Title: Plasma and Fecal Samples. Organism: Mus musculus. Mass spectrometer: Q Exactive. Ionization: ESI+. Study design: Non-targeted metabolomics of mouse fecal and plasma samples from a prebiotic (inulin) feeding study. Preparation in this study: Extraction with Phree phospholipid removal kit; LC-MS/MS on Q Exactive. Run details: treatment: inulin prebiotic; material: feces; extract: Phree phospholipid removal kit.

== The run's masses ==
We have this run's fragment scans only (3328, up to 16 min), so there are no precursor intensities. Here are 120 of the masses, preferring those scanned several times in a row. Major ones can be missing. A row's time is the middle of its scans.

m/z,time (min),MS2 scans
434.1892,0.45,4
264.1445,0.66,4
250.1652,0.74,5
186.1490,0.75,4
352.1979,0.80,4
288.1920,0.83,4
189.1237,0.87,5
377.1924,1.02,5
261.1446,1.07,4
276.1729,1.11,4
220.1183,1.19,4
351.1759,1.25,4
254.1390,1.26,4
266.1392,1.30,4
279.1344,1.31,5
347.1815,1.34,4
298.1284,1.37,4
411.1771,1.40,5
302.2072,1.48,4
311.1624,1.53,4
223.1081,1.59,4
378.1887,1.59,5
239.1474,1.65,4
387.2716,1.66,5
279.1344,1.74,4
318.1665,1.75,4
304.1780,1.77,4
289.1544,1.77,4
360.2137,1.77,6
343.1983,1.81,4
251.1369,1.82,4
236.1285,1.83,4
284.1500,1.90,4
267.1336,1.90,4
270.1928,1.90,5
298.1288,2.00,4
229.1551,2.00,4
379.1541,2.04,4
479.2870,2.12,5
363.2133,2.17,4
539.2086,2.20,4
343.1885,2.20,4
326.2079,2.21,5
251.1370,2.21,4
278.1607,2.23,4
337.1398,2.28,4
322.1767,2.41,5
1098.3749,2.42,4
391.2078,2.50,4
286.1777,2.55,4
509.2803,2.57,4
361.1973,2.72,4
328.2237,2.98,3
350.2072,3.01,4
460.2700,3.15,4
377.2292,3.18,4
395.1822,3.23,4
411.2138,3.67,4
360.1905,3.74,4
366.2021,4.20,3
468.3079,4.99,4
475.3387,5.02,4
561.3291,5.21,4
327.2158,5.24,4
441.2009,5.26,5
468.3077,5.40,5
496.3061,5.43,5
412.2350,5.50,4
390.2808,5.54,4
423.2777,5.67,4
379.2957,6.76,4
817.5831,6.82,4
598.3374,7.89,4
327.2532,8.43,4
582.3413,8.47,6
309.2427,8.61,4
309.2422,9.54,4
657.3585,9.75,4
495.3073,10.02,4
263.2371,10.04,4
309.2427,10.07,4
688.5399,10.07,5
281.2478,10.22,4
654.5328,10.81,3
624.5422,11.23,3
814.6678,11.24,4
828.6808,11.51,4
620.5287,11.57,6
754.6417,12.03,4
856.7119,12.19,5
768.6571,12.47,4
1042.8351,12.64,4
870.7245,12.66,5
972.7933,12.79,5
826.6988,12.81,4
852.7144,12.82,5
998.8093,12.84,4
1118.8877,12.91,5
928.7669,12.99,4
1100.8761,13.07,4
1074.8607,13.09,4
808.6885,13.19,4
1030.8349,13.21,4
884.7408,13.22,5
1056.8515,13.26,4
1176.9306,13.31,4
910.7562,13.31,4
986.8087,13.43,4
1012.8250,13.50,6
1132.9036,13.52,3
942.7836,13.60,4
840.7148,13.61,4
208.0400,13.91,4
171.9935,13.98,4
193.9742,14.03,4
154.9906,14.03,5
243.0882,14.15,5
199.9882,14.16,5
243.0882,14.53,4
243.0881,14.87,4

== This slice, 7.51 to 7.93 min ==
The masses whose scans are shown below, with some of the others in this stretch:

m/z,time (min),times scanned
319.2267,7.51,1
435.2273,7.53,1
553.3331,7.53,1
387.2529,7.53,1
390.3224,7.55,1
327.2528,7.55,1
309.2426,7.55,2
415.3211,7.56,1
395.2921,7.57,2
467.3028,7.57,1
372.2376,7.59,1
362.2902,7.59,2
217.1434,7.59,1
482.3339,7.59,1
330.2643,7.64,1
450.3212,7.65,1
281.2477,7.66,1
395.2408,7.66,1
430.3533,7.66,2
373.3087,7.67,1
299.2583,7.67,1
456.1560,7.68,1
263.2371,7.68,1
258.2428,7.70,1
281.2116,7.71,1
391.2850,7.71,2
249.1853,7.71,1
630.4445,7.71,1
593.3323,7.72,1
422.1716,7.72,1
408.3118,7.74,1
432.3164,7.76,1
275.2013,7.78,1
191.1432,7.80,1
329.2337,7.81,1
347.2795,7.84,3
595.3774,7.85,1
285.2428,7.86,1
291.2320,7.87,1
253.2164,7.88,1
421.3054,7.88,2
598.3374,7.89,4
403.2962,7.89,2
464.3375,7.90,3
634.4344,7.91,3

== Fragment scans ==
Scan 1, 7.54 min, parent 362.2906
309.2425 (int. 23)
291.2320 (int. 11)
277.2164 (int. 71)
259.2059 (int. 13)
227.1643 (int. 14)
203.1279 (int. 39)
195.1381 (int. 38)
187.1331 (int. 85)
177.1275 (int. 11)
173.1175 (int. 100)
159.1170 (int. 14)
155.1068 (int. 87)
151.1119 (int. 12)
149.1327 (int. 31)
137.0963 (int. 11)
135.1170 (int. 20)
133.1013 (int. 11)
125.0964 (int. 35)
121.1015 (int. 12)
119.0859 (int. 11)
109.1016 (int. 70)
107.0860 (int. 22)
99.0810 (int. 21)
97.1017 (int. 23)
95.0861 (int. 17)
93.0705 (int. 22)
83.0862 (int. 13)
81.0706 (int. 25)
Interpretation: C19H40NO5+; most likely C19H36O5 as [M+NH4]+. No structure assigned. Likely class: Fatty Acyls.
Annotated peaks:
309.2425 C19H33O3+ (2 H2O + NH3 lost)
291.2320 C19H31O2+
277.2164 C18H29O2+
259.2059 C18H27O+
203.1279 C10H19O4+
195.1381 C12H19O2+
187.1331 C10H19O3+
177.1275 C12H17O+
173.1175 C9H17O3+
159.1170 C12H15+
155.1068 C9H15O2+
151.1119 C10H15O+
149.1327 C11H17+
137.0963 C9H13O+
135.1170 C10H15+
133.1013 C10H13+
125.0964 C8H13O+
121.1015 C9H13+
119.0859 C9H11+
109.1016 C8H13+
107.0860 C8H11+
99.0810 C6H11O+
97.1017 C7H13+
95.0861 C7H11+
93.0705 C7H9+
83.0862 C6H11+
81.0706 C6H9+

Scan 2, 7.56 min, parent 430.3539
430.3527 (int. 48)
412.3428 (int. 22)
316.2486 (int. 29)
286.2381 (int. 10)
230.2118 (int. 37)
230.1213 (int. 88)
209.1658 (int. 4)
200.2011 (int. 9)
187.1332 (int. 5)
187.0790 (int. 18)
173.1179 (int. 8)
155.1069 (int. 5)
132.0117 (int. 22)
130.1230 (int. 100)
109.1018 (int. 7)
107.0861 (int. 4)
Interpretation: Ion formula probably C24H48NO5+. A better scan would help confirm this.
Annotated peaks:
430.3527 C24H48NO5+ precursor
412.3428 C24H46NO4+ (H2O lost)
316.2486 C17H34NO4+
286.2381 C16H32NO3+
230.2118 C13H28NO2+
200.2011 C12H26NO+
187.1332 C10H19O3+
173.1179 C9H17O3+
155.1069 C9H15O2+
130.1230 C7H16NO+
109.1018 C8H13+
107.0861 C8H11+

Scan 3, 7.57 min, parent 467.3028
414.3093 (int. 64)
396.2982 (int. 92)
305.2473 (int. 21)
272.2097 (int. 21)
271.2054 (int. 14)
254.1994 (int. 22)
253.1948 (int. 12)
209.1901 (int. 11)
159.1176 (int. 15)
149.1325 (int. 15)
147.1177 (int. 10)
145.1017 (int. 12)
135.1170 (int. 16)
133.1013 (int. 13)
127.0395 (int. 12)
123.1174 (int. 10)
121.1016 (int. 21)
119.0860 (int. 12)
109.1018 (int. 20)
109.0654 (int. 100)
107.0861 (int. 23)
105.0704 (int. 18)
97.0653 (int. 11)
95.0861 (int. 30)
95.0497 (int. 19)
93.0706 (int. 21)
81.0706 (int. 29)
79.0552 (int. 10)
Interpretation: Low-mass fragments fit 159.1176 C12H15+, 149.1325 C11H17+, 147.1177 C11H15+, 145.1017 C11H13+, 135.1170 C10H15+, 133.1013 C10H13+, 127.0395 C6H7O3+, 123.1174 C9H15+, 121.1016 C9H13+, 119.0860 C9H11+, 109.1018 C8H13+, 109.0654 C7H9O+, 107.0861 C8H11+, 105.0704 C8H9+, 97.0653 C6H9O+, 95.0861 C7H11+, 95.0497 C6H7O+, 93.0706 C7H9+, 81.0706 C6H9+, 79.0552 C6H7+.

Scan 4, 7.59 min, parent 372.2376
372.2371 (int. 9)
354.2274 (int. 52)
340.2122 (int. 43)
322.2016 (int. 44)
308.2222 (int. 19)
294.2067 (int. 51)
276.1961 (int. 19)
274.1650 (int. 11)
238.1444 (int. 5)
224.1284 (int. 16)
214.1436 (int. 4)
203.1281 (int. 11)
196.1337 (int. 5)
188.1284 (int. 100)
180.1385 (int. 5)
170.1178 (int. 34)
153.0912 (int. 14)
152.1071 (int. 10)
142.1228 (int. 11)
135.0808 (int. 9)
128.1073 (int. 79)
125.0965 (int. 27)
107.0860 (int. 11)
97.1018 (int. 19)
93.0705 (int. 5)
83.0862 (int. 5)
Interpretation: C19H34NO6+; most likely C19H33NO6 as [M+H]+. No structure assigned.
Annotated peaks:
372.2371 C19H34NO6+ precursor
354.2274 C19H32NO5+ (H2O lost)
340.2122 C18H30NO5+ (CH4O lost)
322.2016 C18H28NO4+
308.2222 C18H30NO3+ (CH2O2 + H2O lost)
294.2067 C17H28NO3+ (C2H6O3 lost)
276.1961 C17H26NO2+
274.1650 C13H24NO5+ (C6H10O lost)
238.1444 C13H20NO3+
224.1284 C12H18NO3+
214.1436 C11H20NO3+
203.1281 C10H19O4+
196.1337 C11H18NO2+
188.1284 C9H18NO3+
180.1385 C11H18NO+
170.1178 C9H16NO2+
153.0912 C9H13O2+
152.1071 C9H14NO+
142.1228 C8H16NO+
135.0808 C9H11O+
128.1073 C7H14NO+
125.0965 C8H13O+
107.0860 C8H11+
97.1018 C7H13+
93.0705 C7H9+
83.0862 C6H11+

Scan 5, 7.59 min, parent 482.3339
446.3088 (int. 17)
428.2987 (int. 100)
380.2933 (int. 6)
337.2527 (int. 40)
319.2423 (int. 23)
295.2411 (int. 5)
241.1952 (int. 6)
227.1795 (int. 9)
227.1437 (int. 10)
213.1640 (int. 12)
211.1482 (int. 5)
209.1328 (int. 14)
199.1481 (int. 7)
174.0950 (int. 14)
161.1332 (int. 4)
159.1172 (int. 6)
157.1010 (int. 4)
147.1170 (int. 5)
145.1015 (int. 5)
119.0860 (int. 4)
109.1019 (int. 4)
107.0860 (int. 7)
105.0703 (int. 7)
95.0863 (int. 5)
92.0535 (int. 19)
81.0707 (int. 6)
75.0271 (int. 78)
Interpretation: Low-mass fragments fit 159.1172 C12H15+, 147.1170 C11H15+, 145.1015 C11H13+, 107.0860 C8H11+, 105.0703 C8H9+, 95.0863 C7H11+, 81.0707 C6H9+.

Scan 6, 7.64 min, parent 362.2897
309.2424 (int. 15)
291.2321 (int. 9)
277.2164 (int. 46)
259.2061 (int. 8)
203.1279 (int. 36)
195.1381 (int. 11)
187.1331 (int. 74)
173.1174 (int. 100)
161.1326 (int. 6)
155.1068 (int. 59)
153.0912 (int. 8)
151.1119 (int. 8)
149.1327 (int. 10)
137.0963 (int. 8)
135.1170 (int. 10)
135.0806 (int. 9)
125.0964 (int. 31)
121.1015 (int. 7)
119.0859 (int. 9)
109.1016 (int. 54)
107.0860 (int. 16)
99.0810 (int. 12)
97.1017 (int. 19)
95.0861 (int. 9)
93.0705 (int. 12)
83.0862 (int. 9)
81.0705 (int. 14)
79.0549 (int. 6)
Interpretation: C19H40NO5+; most likely C19H36O5 as [M+NH4]+. No structure assigned. Likely class: Fatty Acyls.
Annotated peaks:
309.2424 C19H33O3+ (2 H2O + NH3 lost)
291.2321 C19H31O2+
277.2164 C18H29O2+
259.2061 C18H27O+
203.1279 C10H19O4+
195.1381 C12H19O2+
187.1331 C10H19O3+
173.1174 C9H17O3+
161.1326 C12H17+
155.1068 C9H15O2+
153.0912 C9H13O2+
151.1119 C10H15O+
149.1327 C11H17+
137.0963 C9H13O+
135.1170 C10H15+
135.0806 C9H11O+
125.0964 C8H13O+
121.1015 C9H13+
119.0859 C9H11+
109.1016 C8H13+
107.0860 C8H11+
99.0810 C6H11O+
97.1017 C7H13+
95.0861 C7H11+
93.0705 C7H9+
83.0862 C6H11+
81.0705 C6H9+
79.0549 C6H7+

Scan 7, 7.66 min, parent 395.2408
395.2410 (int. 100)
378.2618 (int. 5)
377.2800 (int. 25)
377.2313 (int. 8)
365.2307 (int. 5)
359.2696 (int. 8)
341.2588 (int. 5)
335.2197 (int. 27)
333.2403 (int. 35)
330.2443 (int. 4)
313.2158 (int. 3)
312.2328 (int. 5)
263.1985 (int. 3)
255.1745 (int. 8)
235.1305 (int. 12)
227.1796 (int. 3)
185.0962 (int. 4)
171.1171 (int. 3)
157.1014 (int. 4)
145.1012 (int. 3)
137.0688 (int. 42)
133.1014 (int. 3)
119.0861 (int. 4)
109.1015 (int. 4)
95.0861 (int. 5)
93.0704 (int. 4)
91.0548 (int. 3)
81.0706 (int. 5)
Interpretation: C20H36NaO6+; most likely C20H36O6 as [M+Na]+. No structure assigned.
Annotated peaks:
395.2410 C20H36NaO6+ precursor
377.2313 C20H34NaO5+ (H2O lost)
365.2307 C19H34NaO5+ (CH2O lost)
335.2197 C18H32NaO4+ (C2H4O2 lost)
333.2403 C19H34NaO3+ (CH2O3 lost)
263.1985 C15H28NaO2+
255.1745 C18H23O+
235.1305 C12H20NaO3+
227.1796 C17H23+
185.0962 C13H13O+
171.1171 C13H15+
157.1014 C12H13+
145.1012 C11H13+
133.1014 C10H13+
119.0861 C9H11+
109.1015 C8H13+
95.0861 C7H11+
93.0704 C7H9+
91.0548 C7H7+
81.0706 C6H9+

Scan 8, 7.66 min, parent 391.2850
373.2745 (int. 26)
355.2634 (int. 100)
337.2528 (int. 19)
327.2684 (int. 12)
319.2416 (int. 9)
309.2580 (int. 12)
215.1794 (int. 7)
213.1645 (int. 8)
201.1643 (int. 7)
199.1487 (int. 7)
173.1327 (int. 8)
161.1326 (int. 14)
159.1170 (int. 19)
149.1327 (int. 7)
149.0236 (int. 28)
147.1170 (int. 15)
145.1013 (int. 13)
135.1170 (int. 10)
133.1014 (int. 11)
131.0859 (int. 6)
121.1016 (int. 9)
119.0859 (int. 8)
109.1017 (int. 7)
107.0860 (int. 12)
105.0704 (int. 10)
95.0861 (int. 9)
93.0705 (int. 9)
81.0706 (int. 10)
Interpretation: Likely 12-Ketolithocholic acid, CC(CCC(=O)O)C1CCC2C3CCC4CC(O)CCC4(C)C3CC(=O)C12C or a close isomer (C24H38O4, [M+H]+). Likely class: Steroids and steroid derivatives.
Structure candidates for C24H38O4 [M+H]+, most likely first:
12-Ketolithocholic acid, CC(CCC(=O)O)C1CCC2C3CCC4CC(O)CCC4(C)C3CC(=O)C12C: 0.19
3beta-Hydroxy-11-oxo-5beta-cholan-24-oic Acid, CC(CCC(=O)O)C1CCC2C3CCC4CC(O)CCC4(C)C3C(=O)CC12C: 0.12
3alpha,7beta-Dihydroxy-5beta-chol-22-en-24-oic Acid, CC(C=CC(=O)O)C1CCC2C3C(O)CC4CC(O)CCC4(C)C3CCC12C: 0.06
7beta-Hydroxy-12-oxo-5beta-cholan-24-oic Acid, CC(CCC(=O)O)C1CCC2C3C(O)CC4CCCCC4(C)C3CC(=O)C12C: 0.05
other: 0.58
Annotated peaks:
373.2745 C24H37O3+ (H2O lost)
355.2634 C24H35O2+ (2 H2O lost)
337.2528 C24H33O+ (3 H2O lost)
327.2684 C23H35O+ (CH2O2 + H2O lost)
319.2416 C24H31+
309.2580 C23H33+
215.1794 C16H23+
213.1645 C16H21+
201.1643 C15H21+
199.1487 C15H19+
173.1327 C13H17+
161.1326 C12H17+
159.1170 C12H15+
149.1327 C11H17+
149.0236 C8H5O3+
147.1170 C11H15+
145.1013 C11H13+
135.1170 C10H15+
133.1014 C10H13+
131.0859 C10H11+
121.1016 C9H13+
119.0859 C9H11+
109.1017 C8H13+
107.0860 C8H11+
105.0704 C8H9+
95.0861 C7H11+
93.0705 C7H9+
81.0706 C6H9+

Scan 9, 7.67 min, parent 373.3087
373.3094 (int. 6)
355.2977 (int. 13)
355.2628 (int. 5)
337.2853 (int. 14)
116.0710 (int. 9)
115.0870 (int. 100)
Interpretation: C20H41N2O4+; most likely C20H40N2O4 as [M+H]+. No structure assigned. Likely class: Carboxylic acids and derivatives.
Annotated peaks:
373.3094 C20H41N2O4+ precursor
355.2977 C20H39N2O3+ (H2O lost)
337.2853 C20H37N2O2+ (2 H2O lost)
116.0710 C5H10NO2+
115.0870 C5H11N2O+

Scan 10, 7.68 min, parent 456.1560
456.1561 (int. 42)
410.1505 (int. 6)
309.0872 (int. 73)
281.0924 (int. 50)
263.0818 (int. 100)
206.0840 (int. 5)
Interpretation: C26H22N3O5+; most likely C26H21N3O5 as [M+H]+. No structure assigned.
Structure candidates for C26H21N3O5 [M+H]+, most likely first:
O=C(NC(Cc1ccccc1)C(=O)O)c1cc2c([nH]c3ccccc32)c(-c2ccc(CO)o2)n1 (in silico): 0.20
other: 0.80
Annotated peaks:
456.1561 C26H22N3O5+ precursor
410.1505 C25H20N3O3+ (CH2O2 lost)
309.0872 C17H13N2O4+
281.0924 C16H13N2O3+
263.0818 C16H11N2O2+

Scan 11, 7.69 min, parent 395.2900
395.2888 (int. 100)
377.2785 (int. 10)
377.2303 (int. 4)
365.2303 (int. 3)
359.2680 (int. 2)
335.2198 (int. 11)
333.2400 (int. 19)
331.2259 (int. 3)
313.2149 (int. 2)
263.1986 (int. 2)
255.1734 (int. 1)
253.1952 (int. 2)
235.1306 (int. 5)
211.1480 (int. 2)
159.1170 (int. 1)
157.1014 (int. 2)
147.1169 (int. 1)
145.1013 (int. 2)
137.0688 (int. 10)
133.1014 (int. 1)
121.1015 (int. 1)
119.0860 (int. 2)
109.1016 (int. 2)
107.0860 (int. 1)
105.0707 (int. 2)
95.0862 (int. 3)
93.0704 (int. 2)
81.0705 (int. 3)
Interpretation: C20H40N2NaO4+; most likely C20H40N2O4 as [M+Na]+. No structure assigned. Another ion of the same compound would help confirm this.
Annotated peaks:
395.2888 C20H40N2NaO4+ precursor
377.2785 C20H38N2NaO3+ (H2O lost)
335.2198 C18H32NaO4+ (C2H8N2 lost)
333.2400 C19H34NaO3+ (CH6N2O lost)
263.1986 C15H28NaO2+
253.1952 C19H25+
235.1306 C12H20NaO3+
211.1480 C16H19+
159.1170 C12H15+
157.1014 C12H13+
147.1169 C11H15+
145.1013 C11H13+
137.0688 C5H10N2NaO+
133.1014 C10H13+
121.1015 C9H13+
119.0860 C9H11+
109.1016 C8H13+
107.0860 C8H11+
105.0707 C8H9+
95.0862 C7H11+
93.0704 C7H9+
81.0705 C6H9+

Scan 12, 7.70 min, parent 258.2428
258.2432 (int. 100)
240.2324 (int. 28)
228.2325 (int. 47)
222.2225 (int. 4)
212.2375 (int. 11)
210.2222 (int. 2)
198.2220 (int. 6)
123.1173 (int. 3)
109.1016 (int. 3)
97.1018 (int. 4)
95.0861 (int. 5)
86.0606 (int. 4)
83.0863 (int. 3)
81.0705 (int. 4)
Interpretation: C15H32NO2+; most likely C15H31NO2 as [M+H]+. No structure assigned.
Annotated peaks:
258.2432 C15H32NO2+ precursor
240.2324 C15H30NO+ (H2O lost)
228.2325 C14H30NO+ (CH2O lost)
222.2225 C15H28N+ (2 H2O lost)
212.2375 C14H30N+ (CH2O2 lost)
210.2222 C14H28N+ (CH4O2 lost)
198.2220 C13H28N+ (C2H4O2 lost)
123.1173 C9H15+
109.1016 C8H13+
97.1018 C7H13+
95.0861 C7H11+
86.0606 C4H8NO+
83.0863 C6H11+
81.0705 C6H9+

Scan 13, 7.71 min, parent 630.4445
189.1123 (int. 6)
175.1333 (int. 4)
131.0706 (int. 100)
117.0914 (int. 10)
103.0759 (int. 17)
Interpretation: C30H64NO12+; most likely C30H60O12 as [M+NH4]+. No structure assigned.
Structure candidates for C30H60O12 [M+NH4]+, most likely first:
CC(O)COC(C)COC(C)COC(C)COC(C)COC(C)COC(C)COC(C)COC(C)COC(C)C(=O)O (in silico): 0.09
CC(O)COC(C)COC(C)COC(C)COC(C)COC(C)COC(C)COC(C)COC(C)COCCC(=O)O: 0.06
other: 0.85
Annotated peaks:
189.1123 C9H17O4+
175.1333 C9H19O3+
131.0706 C6H11O3+
117.0914 C6H13O2+
103.0759 C5H11O2+

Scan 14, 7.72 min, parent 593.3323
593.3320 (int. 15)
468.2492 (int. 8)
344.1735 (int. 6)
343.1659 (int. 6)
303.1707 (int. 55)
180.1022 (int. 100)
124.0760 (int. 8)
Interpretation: [M+H]+ of C33H44N4O6; best candidate, uncertain: Urobilinogen, CCC1=C(C)C(Cc2[nH]c(Cc3[nH]c(CC4NC(=O)C(C)=C4CC)c(C)c3CCC(=O)O)c(CCC(=O)O)c2C)NC1=O. Likely class: Tetrapyrroles and derivatives.
Structure candidates for C33H44N4O6 [M+H]+, most likely first:
Urobilinogen, CCC1=C(C)C(Cc2[nH]c(Cc3[nH]c(CC4NC(=O)C(C)=C4CC)c(C)c3CCC(=O)O)c(CCC(=O)O)c2C)NC1=O: 0.70
CCC1=C(C)C(Cc2[nH]c(Cc3[nH]c(CC4NC(=O)C(CC)=C4C)c(C)c3CCC(=O)O)c(CCC(=O)O)c2C)NC1=O: 0.06
other: 0.24
Annotated peaks:
593.3320 C33H45N4O6+ precursor
468.2492 C26H34N3O5+
343.1659 C19H23N2O4+
303.1707 C17H23N2O3+
180.1022 C10H14NO2+
124.0760 C7H10NO+

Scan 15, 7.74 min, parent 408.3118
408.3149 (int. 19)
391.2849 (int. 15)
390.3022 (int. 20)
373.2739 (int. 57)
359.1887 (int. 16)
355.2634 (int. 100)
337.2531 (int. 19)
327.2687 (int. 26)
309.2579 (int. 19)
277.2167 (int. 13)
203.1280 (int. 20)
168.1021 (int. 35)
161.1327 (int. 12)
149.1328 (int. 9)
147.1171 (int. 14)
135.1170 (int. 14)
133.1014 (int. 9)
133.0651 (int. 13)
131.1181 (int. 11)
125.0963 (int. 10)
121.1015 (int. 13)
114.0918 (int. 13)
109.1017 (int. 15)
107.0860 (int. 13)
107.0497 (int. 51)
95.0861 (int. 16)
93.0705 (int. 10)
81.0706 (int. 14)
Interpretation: Ion formula C24H42NO4+; adduct and structure open.
Annotated peaks:
408.3149 C24H42NO4+ precursor
391.2849 C24H39O4+ (NH3 lost)
390.3022 C24H40NO3+ (H2O lost)
373.2739 C24H37O3+ (H2O + NH3 lost)
355.2634 C24H35O2+ (2 H2O + NH3 lost)
337.2531 C24H33O+
327.2687 C23H35O+
309.2579 C23H33+
277.2167 C18H29O2+
203.1280 C10H19O4+
168.1021 C9H14NO2+
161.1327 C12H17+
149.1328 C11H17+
147.1171 C11H15+
135.1170 C10H15+
133.1014 C10H13+
133.0651 C9H9O+
125.0963 C8H13O+
121.1015 C9H13+
109.1017 C8H13+
107.0860 C8H11+
107.0497 C7H7O+
95.0861 C7H11+
93.0705 C7H9+
81.0706 C6H9+

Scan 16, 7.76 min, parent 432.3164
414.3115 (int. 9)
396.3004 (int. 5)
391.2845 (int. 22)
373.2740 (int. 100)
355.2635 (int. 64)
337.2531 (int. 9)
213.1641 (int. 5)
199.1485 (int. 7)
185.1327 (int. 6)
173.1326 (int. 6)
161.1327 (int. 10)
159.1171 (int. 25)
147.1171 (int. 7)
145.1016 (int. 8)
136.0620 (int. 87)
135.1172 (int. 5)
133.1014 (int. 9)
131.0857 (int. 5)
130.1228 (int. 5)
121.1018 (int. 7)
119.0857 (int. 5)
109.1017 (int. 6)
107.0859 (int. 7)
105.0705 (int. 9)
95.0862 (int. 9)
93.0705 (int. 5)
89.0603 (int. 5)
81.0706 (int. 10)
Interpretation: Low-mass fragments fit 173.1326 C13H17+, 161.1327 C12H17+, 159.1171 C12H15+, 147.1171 C11H15+, 145.1016 C11H13+, 136.0620 C5H6N5+, 133.1014 C10H13+, 131.0857 C10H11+, 121.1018 C9H13+, 119.0857 C9H11+, 109.1017 C8H13+, 107.0859 C8H11+, 105.0705 C8H9+, 95.0862 C7H11+, 93.0705 C7H9+, 89.0603 C4H9O2+, 81.0706 C6H9+.

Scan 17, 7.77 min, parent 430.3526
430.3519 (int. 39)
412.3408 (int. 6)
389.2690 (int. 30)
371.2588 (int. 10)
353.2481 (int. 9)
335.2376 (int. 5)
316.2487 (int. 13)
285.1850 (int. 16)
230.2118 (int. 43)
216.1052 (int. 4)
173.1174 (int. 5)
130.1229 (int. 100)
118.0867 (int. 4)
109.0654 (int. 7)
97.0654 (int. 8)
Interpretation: Ion formula probably C24H48NO5+.
Annotated peaks:
430.3519 C24H48NO5+ precursor
316.2487 C17H34NO4+
230.2118 C13H28NO2+
173.1174 C9H17O3+
130.1229 C7H16NO+
118.0867 C5H12NO2+
109.0654 C7H9O+
97.0654 C6H9O+

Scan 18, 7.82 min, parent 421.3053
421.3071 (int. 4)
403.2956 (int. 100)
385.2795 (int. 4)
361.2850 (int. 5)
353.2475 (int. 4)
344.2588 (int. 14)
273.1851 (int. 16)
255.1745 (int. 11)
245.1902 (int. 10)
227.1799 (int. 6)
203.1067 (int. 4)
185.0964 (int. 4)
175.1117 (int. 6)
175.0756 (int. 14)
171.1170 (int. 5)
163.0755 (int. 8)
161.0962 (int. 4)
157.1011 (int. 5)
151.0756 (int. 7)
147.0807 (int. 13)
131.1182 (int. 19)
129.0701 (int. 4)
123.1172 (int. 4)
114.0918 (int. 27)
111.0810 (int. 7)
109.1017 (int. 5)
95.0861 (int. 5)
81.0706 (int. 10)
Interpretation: C24H41N2O4+; most likely C24H40N2O4 as [M+H]+. No structure assigned.
Annotated peaks:
421.3071 C24H41N2O4+ precursor
403.2956 C24H39N2O3+ (H2O lost)
361.2850 C22H37N2O2+ (C2H4O2 lost)
344.2588 C22H34NO2+ (C2H7NO2 lost)
273.1851 C18H25O2+
245.1902 C17H25O+
227.1799 C17H23+
203.1067 C13H15O2+
185.0964 C13H13O+
175.1117 C12H15O+
175.0756 C11H11O2+
171.1170 C13H15+
163.0755 C10H11O2+
161.0962 C11H13O+
157.1011 C12H13+
151.0756 C9H11O2+
147.0807 C10H11O+
131.1182 C6H15N2O+
129.0701 C10H9+
123.1172 C9H15+
114.0918 C6H12NO+
111.0810 C7H11O+
109.1017 C8H13+
95.0861 C7H11+
81.0706 C6H9+

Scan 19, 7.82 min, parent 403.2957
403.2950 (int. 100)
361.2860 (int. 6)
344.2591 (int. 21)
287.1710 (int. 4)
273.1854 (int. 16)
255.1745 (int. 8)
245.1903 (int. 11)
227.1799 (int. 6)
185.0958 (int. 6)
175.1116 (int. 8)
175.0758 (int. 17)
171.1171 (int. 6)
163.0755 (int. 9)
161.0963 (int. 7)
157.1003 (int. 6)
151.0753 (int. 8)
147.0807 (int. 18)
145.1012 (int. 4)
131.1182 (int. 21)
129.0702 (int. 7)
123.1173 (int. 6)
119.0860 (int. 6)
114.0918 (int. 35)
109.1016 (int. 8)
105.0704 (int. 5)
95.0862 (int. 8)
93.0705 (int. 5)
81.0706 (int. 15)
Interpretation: Comes out with scan 18, and the two masses fit one molecule, C24H40N2O4, as [M+H]+ there and [M+H-H2O]+ here. That would make the ion C24H39N2O3+.
Annotated peaks:
403.2950 C24H39N2O3+ precursor
361.2860 C22H37N2O2+ (C2H2O lost)
344.2591 C22H34NO2+ (C2H5NO lost)
273.1854 C18H25O2+
255.1745 C18H23O+
245.1903 C17H25O+
227.1799 C17H23+
185.0958 C13H13O+
175.1116 C12H15O+
175.0758 C11H11O2+
171.1171 C13H15+
163.0755 C10H11O2+
161.0963 C11H13O+
151.0753 C9H11O2+
147.0807 C10H11O+
145.1012 C11H13+
131.1182 C6H15N2O+
129.0702 C10H9+
123.1173 C9H15+
119.0860 C9H11+
114.0918 C6H12NO+
109.1016 C8H13+
105.0704 C8H9+
95.0862 C7H11+
93.0705 C7H9+
81.0706 C6H9+

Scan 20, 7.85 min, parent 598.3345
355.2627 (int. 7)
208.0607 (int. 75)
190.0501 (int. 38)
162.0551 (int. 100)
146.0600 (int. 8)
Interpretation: Formula candidates: C27H53NO11P+ 0.43; C32H49NNaO8+ 0.12.

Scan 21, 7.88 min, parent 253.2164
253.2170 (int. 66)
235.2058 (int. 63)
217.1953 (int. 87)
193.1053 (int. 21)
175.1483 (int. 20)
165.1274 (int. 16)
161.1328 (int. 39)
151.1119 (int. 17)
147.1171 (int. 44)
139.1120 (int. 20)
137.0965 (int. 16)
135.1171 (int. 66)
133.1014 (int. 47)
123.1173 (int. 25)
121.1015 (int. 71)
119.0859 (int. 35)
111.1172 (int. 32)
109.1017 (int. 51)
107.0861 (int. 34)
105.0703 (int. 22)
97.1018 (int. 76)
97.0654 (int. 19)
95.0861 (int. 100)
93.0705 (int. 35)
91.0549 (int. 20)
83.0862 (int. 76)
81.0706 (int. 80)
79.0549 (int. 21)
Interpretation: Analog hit: FA 18:2 | [M+H]+ | delta -28.0313 | -C2H4. That gives C16H28O2 ([M+H]+). Likely change: C2H4 fewer (chain two carbons shorter). The link is tentative.
Annotated peaks:
253.2170 C16H29O2+ precursor
235.2058 C16H27O+ (H2O lost)
217.1953 C16H25+ (2 H2O lost)
175.1483 C13H19+
165.1274 C11H17O+ (C5H12O lost)
151.1119 C10H15O+
139.1120 C9H15O+
137.0965 C9H13O+
135.1171 C10H15+
133.1014 C10H13+
123.1173 C9H15+
121.1015 C9H13+
119.0859 C9H11+
111.1172 C8H15+
109.1017 C8H13+
107.0861 C8H11+
105.0703 C8H9+
97.1018 C7H13+
97.0654 C6H9O+
95.0861 C7H11+
93.0705 C7H9+
91.0549 C7H7+
83.0862 C6H11+
81.0706 C6H9+
79.0549 C6H7+

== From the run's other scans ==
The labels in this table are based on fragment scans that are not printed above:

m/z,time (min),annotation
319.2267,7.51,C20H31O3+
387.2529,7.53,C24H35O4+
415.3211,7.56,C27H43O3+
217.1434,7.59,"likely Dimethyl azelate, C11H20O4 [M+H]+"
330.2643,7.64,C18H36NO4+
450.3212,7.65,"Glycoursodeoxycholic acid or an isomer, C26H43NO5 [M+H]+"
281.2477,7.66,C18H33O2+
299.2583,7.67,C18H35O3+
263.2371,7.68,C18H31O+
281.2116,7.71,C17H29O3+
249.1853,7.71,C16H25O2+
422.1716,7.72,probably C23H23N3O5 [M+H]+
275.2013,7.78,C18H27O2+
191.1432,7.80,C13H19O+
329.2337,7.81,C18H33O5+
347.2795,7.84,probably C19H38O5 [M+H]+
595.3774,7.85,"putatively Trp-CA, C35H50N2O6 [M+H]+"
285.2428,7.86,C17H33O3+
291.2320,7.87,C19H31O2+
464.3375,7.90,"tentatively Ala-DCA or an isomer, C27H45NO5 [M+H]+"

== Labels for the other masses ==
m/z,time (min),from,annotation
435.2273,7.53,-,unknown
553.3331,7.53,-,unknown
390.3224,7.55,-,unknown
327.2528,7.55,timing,probably [M+H-H2O]+ of the molecule that gives 362.2902 (C19H36O5)
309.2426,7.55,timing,probably [M+H-2H2O]+ of the molecule that gives 362.2902 (C19H36O5)
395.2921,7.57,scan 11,probably C20H40N2O4 [M+Na]+
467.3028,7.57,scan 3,unknown
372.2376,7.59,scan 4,probably C19H33NO6 [M+H]+
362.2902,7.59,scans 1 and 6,probably C19H36O5 [M+NH4]+
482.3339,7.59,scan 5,unknown
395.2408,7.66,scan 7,probably C20H36O6 [M+Na]+
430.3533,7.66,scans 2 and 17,tentatively C24H48NO5+
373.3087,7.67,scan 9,probably C20H40N2O4 [M+H]+
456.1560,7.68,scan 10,probably C26H21N3O5 [M+H]+
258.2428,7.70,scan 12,probably C15H31NO2 [M+H]+
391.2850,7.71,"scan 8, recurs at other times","likely 12-Ketolithocholic acid or an isomer, C24H38O4 [M+H]+ (perhaps background, or a peak's tail)"
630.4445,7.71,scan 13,probably C30H60O12 [M+NH4]+
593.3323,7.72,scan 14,"tentatively Urobilinogen, C33H44N4O6 [M+H]+"
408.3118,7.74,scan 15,C24H42NO4+
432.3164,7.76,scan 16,unknown
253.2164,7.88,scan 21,probably C16H28O2 [M+H]+
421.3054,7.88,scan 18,probably C24H40N2O4 [M+H]+
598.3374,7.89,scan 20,unknown
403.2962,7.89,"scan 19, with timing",probably [M+H-H2O]+ of the molecule that gives 421.3054 (C24H40N2O4)
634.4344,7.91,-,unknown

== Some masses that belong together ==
- At 7.59 min, 3 masses probably come from one molecule, C19H36O5: 362.2902 [M+NH4]+, 327.2528 [M+H-H2O]+ and 309.2426 [M+H-2H2O]+.
- At 7.88 min, 2 masses probably come from one molecule, C24H40N2O4: 421.3054 [M+H]+ and 403.2962 [M+H-H2O]+.